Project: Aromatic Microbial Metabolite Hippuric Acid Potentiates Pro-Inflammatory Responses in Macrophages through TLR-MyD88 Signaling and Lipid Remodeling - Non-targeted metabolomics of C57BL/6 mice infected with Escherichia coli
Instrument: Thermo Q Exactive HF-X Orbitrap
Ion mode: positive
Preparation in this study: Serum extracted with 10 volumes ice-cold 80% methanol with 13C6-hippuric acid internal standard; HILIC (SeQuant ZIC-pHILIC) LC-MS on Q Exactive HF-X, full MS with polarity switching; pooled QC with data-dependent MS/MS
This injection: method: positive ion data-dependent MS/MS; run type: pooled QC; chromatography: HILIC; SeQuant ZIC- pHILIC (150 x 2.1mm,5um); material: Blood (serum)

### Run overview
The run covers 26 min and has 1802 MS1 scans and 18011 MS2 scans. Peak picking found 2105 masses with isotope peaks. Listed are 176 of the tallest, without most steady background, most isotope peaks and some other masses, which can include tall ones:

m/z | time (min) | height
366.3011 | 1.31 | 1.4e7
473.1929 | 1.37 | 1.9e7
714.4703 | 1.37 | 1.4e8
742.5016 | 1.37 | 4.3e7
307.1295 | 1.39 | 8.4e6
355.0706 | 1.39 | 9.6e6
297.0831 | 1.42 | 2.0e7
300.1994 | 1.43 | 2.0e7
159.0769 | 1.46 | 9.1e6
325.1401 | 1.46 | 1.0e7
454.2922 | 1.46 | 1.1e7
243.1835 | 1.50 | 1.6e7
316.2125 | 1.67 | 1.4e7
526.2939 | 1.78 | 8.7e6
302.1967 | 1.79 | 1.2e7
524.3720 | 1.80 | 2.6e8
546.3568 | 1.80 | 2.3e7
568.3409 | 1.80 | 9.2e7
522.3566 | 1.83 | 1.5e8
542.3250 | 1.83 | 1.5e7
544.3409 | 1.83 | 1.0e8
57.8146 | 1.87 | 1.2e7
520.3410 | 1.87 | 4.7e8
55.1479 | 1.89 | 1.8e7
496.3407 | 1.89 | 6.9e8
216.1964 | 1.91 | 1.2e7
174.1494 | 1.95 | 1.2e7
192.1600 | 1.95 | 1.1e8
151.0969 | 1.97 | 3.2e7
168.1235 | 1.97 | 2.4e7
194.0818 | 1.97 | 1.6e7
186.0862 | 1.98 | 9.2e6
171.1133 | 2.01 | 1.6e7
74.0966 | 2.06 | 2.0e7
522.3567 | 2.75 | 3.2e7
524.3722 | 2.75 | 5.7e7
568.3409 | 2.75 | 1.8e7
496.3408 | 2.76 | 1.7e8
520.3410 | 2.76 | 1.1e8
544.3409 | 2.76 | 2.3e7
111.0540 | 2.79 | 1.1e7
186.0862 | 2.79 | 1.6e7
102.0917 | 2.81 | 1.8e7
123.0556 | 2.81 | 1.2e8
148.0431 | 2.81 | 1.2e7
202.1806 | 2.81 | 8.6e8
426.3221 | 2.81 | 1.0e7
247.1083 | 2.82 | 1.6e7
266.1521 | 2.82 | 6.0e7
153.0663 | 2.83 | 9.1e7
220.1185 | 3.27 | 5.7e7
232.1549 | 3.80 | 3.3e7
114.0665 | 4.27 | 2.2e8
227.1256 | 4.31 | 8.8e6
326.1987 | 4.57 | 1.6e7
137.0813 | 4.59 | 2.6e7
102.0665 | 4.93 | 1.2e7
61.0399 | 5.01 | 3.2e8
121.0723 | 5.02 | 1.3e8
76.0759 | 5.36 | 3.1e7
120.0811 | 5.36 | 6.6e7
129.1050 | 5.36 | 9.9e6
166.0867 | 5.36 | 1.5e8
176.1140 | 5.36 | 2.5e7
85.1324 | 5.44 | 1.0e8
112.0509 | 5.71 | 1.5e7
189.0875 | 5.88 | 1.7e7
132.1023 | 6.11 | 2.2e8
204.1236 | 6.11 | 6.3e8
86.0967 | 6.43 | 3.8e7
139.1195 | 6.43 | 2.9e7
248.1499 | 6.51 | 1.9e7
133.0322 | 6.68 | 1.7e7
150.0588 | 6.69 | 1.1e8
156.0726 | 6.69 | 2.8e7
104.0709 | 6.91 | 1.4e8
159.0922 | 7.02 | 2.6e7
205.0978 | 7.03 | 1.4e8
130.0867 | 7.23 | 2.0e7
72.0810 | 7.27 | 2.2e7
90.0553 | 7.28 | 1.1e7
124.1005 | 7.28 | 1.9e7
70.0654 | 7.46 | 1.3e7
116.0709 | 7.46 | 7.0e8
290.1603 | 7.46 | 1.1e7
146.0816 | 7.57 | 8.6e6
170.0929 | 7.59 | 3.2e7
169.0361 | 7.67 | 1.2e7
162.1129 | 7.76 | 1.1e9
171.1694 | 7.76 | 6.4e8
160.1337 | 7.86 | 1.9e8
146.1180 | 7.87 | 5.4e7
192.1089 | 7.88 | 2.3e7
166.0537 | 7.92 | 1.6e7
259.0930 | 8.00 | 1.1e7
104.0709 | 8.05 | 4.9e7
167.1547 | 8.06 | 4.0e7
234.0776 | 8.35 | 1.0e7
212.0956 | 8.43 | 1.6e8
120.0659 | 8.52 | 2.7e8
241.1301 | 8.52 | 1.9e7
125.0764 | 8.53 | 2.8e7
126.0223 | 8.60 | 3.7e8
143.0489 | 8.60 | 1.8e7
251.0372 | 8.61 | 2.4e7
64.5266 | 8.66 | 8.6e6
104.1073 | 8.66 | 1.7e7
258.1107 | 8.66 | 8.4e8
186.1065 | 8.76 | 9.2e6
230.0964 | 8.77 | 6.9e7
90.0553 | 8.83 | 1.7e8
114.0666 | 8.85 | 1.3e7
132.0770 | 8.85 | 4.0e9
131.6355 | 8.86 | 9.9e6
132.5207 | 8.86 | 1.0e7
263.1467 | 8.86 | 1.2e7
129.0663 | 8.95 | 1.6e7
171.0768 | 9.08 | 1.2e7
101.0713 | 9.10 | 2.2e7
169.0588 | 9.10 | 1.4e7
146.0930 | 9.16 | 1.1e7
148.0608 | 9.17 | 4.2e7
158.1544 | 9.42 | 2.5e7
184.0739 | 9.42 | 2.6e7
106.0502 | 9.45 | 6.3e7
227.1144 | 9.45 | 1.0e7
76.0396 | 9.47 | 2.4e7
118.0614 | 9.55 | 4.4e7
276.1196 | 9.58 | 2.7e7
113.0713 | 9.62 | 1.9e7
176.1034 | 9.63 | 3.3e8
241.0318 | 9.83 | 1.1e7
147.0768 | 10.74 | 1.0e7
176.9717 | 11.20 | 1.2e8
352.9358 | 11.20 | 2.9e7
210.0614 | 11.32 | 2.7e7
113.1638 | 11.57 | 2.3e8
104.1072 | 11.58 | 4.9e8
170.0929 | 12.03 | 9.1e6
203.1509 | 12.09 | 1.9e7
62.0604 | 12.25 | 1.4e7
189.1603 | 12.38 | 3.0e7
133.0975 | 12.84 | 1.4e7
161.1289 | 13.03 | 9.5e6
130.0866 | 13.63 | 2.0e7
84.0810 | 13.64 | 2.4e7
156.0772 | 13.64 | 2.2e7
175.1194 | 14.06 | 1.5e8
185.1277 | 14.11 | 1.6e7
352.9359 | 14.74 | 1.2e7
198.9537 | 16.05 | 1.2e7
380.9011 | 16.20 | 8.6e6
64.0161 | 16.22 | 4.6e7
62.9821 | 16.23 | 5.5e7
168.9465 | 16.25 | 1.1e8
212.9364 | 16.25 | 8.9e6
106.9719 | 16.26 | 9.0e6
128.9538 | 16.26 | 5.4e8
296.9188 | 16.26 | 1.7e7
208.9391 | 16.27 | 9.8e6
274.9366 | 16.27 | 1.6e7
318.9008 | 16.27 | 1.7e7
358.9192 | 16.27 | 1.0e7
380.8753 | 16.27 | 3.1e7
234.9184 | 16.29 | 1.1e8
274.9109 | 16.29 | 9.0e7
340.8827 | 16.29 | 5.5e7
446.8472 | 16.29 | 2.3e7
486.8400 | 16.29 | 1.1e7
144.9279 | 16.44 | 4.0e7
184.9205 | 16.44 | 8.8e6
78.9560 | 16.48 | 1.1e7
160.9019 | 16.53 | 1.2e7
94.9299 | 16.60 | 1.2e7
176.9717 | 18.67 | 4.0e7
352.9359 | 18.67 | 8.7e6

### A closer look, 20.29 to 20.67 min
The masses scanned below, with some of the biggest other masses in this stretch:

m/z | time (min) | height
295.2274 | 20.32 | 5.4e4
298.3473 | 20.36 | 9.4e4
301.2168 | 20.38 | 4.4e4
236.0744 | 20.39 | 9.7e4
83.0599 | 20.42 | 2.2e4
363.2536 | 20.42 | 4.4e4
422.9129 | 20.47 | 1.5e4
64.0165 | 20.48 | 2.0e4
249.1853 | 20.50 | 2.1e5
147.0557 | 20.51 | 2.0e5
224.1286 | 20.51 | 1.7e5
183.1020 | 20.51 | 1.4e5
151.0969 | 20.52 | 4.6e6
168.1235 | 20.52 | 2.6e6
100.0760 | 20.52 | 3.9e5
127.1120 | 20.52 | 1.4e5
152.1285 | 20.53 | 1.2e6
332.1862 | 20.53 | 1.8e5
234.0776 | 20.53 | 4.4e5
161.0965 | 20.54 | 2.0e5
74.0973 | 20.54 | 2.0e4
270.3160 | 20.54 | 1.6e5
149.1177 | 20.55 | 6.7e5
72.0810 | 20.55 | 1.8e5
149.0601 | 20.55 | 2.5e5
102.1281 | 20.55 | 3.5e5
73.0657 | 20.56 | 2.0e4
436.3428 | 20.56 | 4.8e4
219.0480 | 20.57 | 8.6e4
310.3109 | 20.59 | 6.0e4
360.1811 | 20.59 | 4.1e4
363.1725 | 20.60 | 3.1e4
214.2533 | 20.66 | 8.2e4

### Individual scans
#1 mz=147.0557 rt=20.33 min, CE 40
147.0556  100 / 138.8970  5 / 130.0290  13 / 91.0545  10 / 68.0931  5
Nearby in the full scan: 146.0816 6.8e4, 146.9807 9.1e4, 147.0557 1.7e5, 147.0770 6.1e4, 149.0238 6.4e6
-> C8H7N2O+; most likely C8H6N2O as [M+H]+. No structure assigned. The spectrum may be mixed.
Chance of each structure for C8H6N2O [M+H]+:
2-aminoindol-3-one, NC1=Nc2ccccc2C1=O: 0.26
3-imino-1-pyridin-3-ylprop-2-en-1-one, N=C=CC(=O)c1cccnc1: 0.12
cyclopenta[c]pyrrole-5-carboxamide, NC(=O)C1=CC2=CN=CC2=C1: 0.10
4-cyanobenzamide, N#Cc1ccc(C(N)=O)cc1: 0.09
other: 0.43
Assigned peaks:
91.0545: C7H7+ (loss of CN2O)
147.0556: C8H7N2O+ (precursor)

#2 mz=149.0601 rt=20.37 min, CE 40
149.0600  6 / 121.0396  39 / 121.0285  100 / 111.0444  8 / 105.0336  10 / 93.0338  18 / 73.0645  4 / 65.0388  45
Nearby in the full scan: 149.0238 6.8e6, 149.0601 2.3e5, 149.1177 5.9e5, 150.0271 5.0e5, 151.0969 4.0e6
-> Composition C9H9O2+; not identified further.
Chance of each structure for C9H10O3 [M+H-H2O]+:
Ethyl salicylate, CCOC(=O)c1ccccc1O: 0.23
2-Ethoxybenzoic acid, CCOc1ccccc1C(=O)O: 0.03
other: 0.74
Assigned peaks:
65.0388: C5H5+ (loss of C4H4O2)
93.0338: C6H5O+ (loss of C3H4O)
105.0336: C7H5O+ (loss of C2H4O)
111.0444: C6H7O2+ (loss of C3H2)
121.0285: C7H5O2+ (loss of C2H4)
149.0600: C9H9O2+ (precursor)

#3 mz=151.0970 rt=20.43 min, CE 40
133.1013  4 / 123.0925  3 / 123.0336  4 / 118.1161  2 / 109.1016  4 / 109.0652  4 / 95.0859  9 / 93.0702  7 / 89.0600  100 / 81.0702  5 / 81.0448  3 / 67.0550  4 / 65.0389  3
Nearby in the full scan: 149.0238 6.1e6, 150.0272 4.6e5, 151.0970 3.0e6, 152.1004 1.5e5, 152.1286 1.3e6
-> [M+H]+ of C6H14O4; a weak lead is Triethylene glycol, OCCOCCOCCO or something close to it. Class: Organooxygen compounds.
Chance of each structure for C6H14O4 [M+H]+:
Triethylene glycol, OCCOCCOCCO: 0.45
other: 0.55
Assigned peaks:
67.0550: C5H7+
89.0600: C4H9O2+ (loss of C2H6O2)

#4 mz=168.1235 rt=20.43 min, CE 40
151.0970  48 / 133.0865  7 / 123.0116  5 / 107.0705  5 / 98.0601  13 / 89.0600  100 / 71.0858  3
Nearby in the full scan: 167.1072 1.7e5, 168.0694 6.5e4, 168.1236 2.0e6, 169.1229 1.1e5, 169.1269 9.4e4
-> [M+NH4]+ of C6H14O4; a weak lead is Triethylene glycol, OCCOCCOCCO or something close to it. Class: Organooxygen compounds.
Chance of each structure for C6H14O4 [M+NH4]+:
Triethylene glycol, OCCOCCOCCO: 0.49
other: 0.51
Assigned peaks:
89.0600: C4H9O2+
107.0705: C4H11O3+ (loss of C2H7NO)
133.0865: C6H13O3+ (loss of H2O + NH3)
151.0970: C6H15O4+ (loss of NH3)

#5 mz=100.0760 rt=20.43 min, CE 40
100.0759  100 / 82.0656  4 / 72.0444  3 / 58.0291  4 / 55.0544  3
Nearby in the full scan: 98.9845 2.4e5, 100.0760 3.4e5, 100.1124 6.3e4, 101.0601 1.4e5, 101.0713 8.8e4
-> Composition C5H10NO+; not identified further.
Assigned peaks:
55.0544: C4H7+ (loss of CH3NO)
58.0291: C2H4NO+ (loss of C3H6)
72.0444: C3H6NO+ (loss of C2H4)
82.0656: C5H8N+ (loss of H2O)
100.0759: C5H10NO+ (precursor)

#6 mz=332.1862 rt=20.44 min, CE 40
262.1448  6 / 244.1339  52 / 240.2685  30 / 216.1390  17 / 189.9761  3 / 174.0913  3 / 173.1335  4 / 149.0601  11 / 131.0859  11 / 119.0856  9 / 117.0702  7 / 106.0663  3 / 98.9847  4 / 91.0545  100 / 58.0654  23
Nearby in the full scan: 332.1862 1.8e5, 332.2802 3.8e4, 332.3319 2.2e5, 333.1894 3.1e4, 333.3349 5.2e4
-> Composition C19H26NO4+; not identified further.
Assigned peaks:
58.0654: C3H8N+
91.0545: C7H7+
117.0702: C9H9+
119.0856: C9H11+
131.0859: C10H11+
149.0601: C9H9O2+
216.1390: C14H18NO+
244.1339: C15H18NO2+ (loss of C4H8O2)
262.1448: C15H20NO3+ (loss of C4H6O)

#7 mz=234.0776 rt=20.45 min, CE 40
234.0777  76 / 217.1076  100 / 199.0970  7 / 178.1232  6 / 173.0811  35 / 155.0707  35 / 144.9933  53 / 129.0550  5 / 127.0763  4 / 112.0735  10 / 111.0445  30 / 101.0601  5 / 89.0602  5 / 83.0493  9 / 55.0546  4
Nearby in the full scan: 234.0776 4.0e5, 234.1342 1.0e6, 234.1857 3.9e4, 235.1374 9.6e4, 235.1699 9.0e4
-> Ion formula probably C7H17NNaO4S+. The spectrum may be mixed.

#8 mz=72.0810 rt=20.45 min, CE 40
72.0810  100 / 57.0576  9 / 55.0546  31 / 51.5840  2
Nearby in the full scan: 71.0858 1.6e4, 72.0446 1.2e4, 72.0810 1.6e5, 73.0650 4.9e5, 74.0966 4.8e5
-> Composition C4H10N+; not identified further.
Assigned peaks:
55.0546: C4H7+ (loss of NH3)
72.0810: C4H10N+ (precursor)

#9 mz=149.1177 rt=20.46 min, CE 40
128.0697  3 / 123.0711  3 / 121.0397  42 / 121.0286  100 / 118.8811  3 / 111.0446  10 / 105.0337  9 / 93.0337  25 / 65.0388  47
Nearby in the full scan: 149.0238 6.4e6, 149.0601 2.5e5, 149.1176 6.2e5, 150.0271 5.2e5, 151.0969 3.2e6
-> Ion formula probably C7H17O3+. The spectrum may be mixed.

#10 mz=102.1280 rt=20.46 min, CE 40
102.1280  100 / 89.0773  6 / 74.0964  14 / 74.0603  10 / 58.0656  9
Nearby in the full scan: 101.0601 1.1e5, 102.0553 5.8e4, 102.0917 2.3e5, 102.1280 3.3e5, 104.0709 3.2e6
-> C6H16N+; most likely C6H15N as [M+H]+. No structure assigned. Class: Organonitrogen compounds.
Chance of each structure for C6H15N [M+H]+:
Triethylamine, CCN(CC)CC: 0.41
hexylamine, CCCCCCN: 0.20
1,3-Dimethylbutylamine, CC(C)CC(C)N: 0.05
other: 0.34
Assigned peaks:
58.0656: C3H8N+ (loss of C3H8)
74.0964: C4H12N+ (loss of C2H4)
102.1280: C6H16N+ (precursor)

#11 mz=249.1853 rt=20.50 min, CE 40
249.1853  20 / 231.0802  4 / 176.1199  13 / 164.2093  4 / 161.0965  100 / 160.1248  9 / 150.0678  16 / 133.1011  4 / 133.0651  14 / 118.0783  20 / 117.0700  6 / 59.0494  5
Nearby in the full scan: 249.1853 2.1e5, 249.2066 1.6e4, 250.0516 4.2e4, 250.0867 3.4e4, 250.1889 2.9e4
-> Composition C16H25O2+; not identified further.
Assigned peaks:
59.0494: C3H7O+
117.0700: C9H9+
118.0783: C9H10+•
133.0651: C9H9O+
150.0678: C9H10O2+•
161.0965: C11H13O+ (loss of C5H12O)
176.1199: C12H16O+•
249.1853: C16H25O2+ (precursor)

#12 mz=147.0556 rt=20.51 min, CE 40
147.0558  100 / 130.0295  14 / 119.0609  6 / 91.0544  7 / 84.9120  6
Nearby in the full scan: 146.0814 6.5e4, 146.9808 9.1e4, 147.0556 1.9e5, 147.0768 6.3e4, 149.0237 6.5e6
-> C8H7N2O+; most likely C8H6N2O as [M+H]+. No structure assigned. The spectrum may be mixed.
Chance of each structure for C8H6N2O [M+H]+:
3H-cinnolin-4-one, O=C1CN=Nc2ccccc21: 0.26
2-cyanobenzamide, N#Cc1ccccc1C(N)=O: 0.04
3-(2-amino-3-pyridinyl)prop-2-ynal, Nc1ncccc1C#CC=O: 0.04
other: 0.66
Assigned peaks:
91.0544: C7H7+ (loss of CN2O)
119.0609: C7H7N2+ (loss of CO)
147.0558: C8H7N2O+ (precursor)

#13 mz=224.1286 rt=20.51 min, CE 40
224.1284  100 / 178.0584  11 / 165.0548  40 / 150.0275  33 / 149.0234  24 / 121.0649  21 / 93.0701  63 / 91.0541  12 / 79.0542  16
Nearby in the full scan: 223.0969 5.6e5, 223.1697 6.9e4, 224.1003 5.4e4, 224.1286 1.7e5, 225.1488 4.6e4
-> Composition C12H18NO3+; not identified further.
Assigned peaks:
79.0542: C6H7+
91.0541: C7H7+
93.0701: C7H9+
121.0649: C8H9O+
165.0548: C9H9O3+ (loss of C3H9N)
224.1284: C12H18NO3+ (precursor)

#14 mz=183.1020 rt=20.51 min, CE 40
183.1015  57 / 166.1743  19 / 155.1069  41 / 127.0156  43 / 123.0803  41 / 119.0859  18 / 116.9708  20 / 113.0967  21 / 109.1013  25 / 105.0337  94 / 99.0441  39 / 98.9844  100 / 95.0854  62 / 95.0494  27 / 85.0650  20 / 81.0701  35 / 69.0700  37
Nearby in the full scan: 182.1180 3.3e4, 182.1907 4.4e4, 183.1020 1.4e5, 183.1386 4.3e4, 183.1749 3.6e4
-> Composition C10H15O3+; not identified further.
Assigned peaks:
69.0700: C5H9+
81.0701: C6H9+
85.0650: C5H9O+ (loss of C5H6O2)
95.0494: C6H7O+ (loss of C4H8O2)
95.0854: C7H11+ (loss of C3H4O3)
99.0441: C5H7O2+ (loss of C5H8O)
105.0337: C7H5O+
109.1013: C8H13+ (loss of C2H2O3)
113.0967: C7H13O+ (loss of C3H2O2)
119.0859: C9H11+ (loss of CH2O2 + H2O)
123.0803: C8H11O+ (loss of C2H4O2)
155.1069: C9H15O2+ (loss of CO)
183.1015: C10H15O3+ (precursor)

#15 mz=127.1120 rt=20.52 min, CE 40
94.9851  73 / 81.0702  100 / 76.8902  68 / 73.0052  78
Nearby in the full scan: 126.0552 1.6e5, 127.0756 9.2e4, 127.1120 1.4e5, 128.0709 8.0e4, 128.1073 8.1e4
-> Composition C8H15O+; not identified further. Much of the strong signal is not assigned to this ion. The spectrum may be mixed.

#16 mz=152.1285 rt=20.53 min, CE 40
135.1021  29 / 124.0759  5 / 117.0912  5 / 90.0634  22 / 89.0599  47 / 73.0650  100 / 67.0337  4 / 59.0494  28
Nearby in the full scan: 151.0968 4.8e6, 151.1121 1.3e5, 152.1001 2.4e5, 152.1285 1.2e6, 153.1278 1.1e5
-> C6H18NO3+; most likely C6H14O3 as [M+NH4]+. No structure assigned. Class: Organooxygen compounds.
Chance of each structure for C6H14O3 [M+NH4]+:
2-(2-Ethoxyethoxy)ethanol, CCOCCOCCO: 0.60
other: 0.40
Assigned peaks:
59.0494: C3H7O+
73.0650: C4H9O+
89.0599: C4H9O2+
117.0912: C6H13O2+ (loss of H2O + NH3)
135.1021: C6H15O3+ (loss of NH3)

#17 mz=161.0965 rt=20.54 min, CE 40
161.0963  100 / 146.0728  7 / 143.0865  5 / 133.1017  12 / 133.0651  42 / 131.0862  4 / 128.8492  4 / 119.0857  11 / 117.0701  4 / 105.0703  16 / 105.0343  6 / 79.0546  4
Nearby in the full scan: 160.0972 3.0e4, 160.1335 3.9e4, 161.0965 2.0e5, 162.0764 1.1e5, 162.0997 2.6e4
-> Composition C11H13O+; not identified further.
Assigned peaks:
79.0546: C6H7+ (loss of C5H6O)
105.0343: C7H5O+ (loss of C4H8)
105.0703: C8H9+ (loss of C3H4O)
117.0701: C9H9+ (loss of C2H4O)
119.0857: C9H11+ (loss of C2H2O)
131.0862: C10H11+ (loss of CH2O)
133.0651: C9H9O+ (loss of C2H4)
133.1017: C10H13+ (loss of CO)
143.0865: C11H11+ (loss of H2O)
146.0728: C10H10O+•
161.0963: C11H13O+ (precursor)

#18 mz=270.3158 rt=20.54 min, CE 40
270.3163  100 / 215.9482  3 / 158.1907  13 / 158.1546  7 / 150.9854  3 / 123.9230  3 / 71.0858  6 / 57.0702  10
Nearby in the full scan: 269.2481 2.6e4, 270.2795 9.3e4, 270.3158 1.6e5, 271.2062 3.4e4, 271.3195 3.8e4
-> Composition C18H40N+; not identified further. Class: Organonitrogen compounds.
Assigned peaks:
57.0702: C4H9+
71.0858: C5H11+
158.1907: C10H24N+
270.3163: C18H40N+ (precursor)

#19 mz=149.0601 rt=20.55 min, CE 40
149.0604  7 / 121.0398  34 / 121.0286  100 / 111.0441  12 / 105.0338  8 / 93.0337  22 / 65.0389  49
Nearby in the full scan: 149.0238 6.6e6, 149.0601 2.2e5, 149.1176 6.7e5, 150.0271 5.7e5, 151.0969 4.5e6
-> Composition C9H9O2+; not identified further.
Chance of each structure for C9H10O3 [M+H-H2O]+:
Ethyl salicylate, CCOC(=O)c1ccccc1O: 0.23
2-Ethoxybenzoic acid, CCOc1ccccc1C(=O)O: 0.03
other: 0.74
Assigned peaks:
65.0389: C5H5+ (loss of C4H4O2)
93.0337: C6H5O+ (loss of C3H4O)
105.0338: C7H5O+ (loss of C2H4O)
111.0441: C6H7O2+ (loss of C3H2)
121.0286: C7H5O2+ (loss of C2H4)
149.0604: C9H9O2+ (precursor)

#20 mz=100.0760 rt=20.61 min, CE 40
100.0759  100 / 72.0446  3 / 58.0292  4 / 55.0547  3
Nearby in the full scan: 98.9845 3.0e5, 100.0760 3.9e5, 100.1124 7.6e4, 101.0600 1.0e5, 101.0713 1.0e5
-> Composition C5H10NO+; not identified further.
Chance of each structure for C5H9NO [M+H]+:
1-propan-2-ylaziridin-2-one, CC(C)N1CC1=O: 0.26
4-methyl-5,6-dihydro-4H-1,3-oxazine, CC1CCOC=N1: 0.05
other: 0.69
Assigned peaks:
55.0547: C4H7+ (loss of CH3NO)
58.0292: C2H4NO+ (loss of C3H6)
72.0446: C3H6NO+ (loss of C2H4)
100.0759: C5H10NO+ (precursor)

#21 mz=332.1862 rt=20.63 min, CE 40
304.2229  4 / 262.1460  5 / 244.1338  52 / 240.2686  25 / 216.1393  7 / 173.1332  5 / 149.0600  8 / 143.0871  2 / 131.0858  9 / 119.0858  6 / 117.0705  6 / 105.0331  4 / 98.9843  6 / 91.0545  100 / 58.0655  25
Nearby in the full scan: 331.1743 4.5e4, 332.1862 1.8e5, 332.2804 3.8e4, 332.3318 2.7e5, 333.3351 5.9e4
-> Composition C19H26NO4+; not identified further.
Assigned peaks:
58.0655: C3H8N+
91.0545: C7H7+
105.0331: C7H5O+
117.0705: C9H9+
119.0858: C9H11+
131.0858: C10H11+
149.0600: C9H9O2+
173.1332: C13H17+
216.1393: C14H18NO+
244.1338: C15H18NO2+ (loss of C4H8O2)

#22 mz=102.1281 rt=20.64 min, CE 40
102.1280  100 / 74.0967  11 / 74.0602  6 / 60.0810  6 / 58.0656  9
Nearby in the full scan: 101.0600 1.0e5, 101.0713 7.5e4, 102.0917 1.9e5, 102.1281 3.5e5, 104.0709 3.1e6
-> Composition C6H16N+; not identified further.
Assigned peaks:
58.0656: C3H8N+ (loss of C3H8)
60.0810: C3H10N+ (loss of C3H6)
74.0967: C4H12N+ (loss of C2H4)
102.1280: C6H16N+ (precursor)

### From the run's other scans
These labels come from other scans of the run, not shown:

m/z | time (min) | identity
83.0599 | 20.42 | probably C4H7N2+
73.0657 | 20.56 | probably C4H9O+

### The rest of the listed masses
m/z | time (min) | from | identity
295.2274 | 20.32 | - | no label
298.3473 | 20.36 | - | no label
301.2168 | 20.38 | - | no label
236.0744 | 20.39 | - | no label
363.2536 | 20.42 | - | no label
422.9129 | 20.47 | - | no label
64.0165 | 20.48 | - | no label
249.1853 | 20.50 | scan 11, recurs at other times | C16H25O2+ (perhaps background, or a peak's tail)
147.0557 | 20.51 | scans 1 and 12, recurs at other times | probably C8H6N2O [M+H]+ (the spectrum may be mixed) (perhaps background, or a peak's tail)
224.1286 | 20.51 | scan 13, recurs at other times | C12H18NO3+ (perhaps background, or a peak's tail)
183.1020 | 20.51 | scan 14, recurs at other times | C10H15O3+ (perhaps background, or a peak's tail)
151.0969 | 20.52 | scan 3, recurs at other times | tentatively Triethylene glycol or an isomer, C6H14O4 [M+H]+, usually a lab contaminant (perhaps background, or a peak's tail)
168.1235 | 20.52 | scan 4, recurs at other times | tentatively Triethylene glycol or an isomer, C6H14O4 [M+NH4]+, usually a lab contaminant (perhaps background, or a peak's tail)
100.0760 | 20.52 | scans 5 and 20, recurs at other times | C5H10NO+ (perhaps background, or a peak's tail)
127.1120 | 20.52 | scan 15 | probably C8H15O+ (the spectrum may be mixed)
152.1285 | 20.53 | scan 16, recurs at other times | probably C6H14O3 [M+NH4]+ (perhaps background, or a peak's tail)
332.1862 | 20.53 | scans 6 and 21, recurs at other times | C19H26NO4+ (perhaps background, or a peak's tail)
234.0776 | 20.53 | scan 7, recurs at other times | tentatively C7H17NNaO4S+ (the spectrum may be mixed) (perhaps background, or a peak's tail)
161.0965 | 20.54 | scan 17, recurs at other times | C11H13O+ (perhaps background, or a peak's tail)
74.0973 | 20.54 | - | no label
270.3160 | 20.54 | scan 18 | C18H40N+
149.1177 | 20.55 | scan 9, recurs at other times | tentatively C7H17O3+ (the spectrum may be mixed) (perhaps background, or a peak's tail)
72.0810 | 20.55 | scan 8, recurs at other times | C4H10N+ (perhaps background, or a peak's tail)
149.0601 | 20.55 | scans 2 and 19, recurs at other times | C9H9O2+ (perhaps background, or a peak's tail)
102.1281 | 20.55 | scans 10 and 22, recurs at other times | probably C6H15N [M+H]+ (perhaps background, or a peak's tail)
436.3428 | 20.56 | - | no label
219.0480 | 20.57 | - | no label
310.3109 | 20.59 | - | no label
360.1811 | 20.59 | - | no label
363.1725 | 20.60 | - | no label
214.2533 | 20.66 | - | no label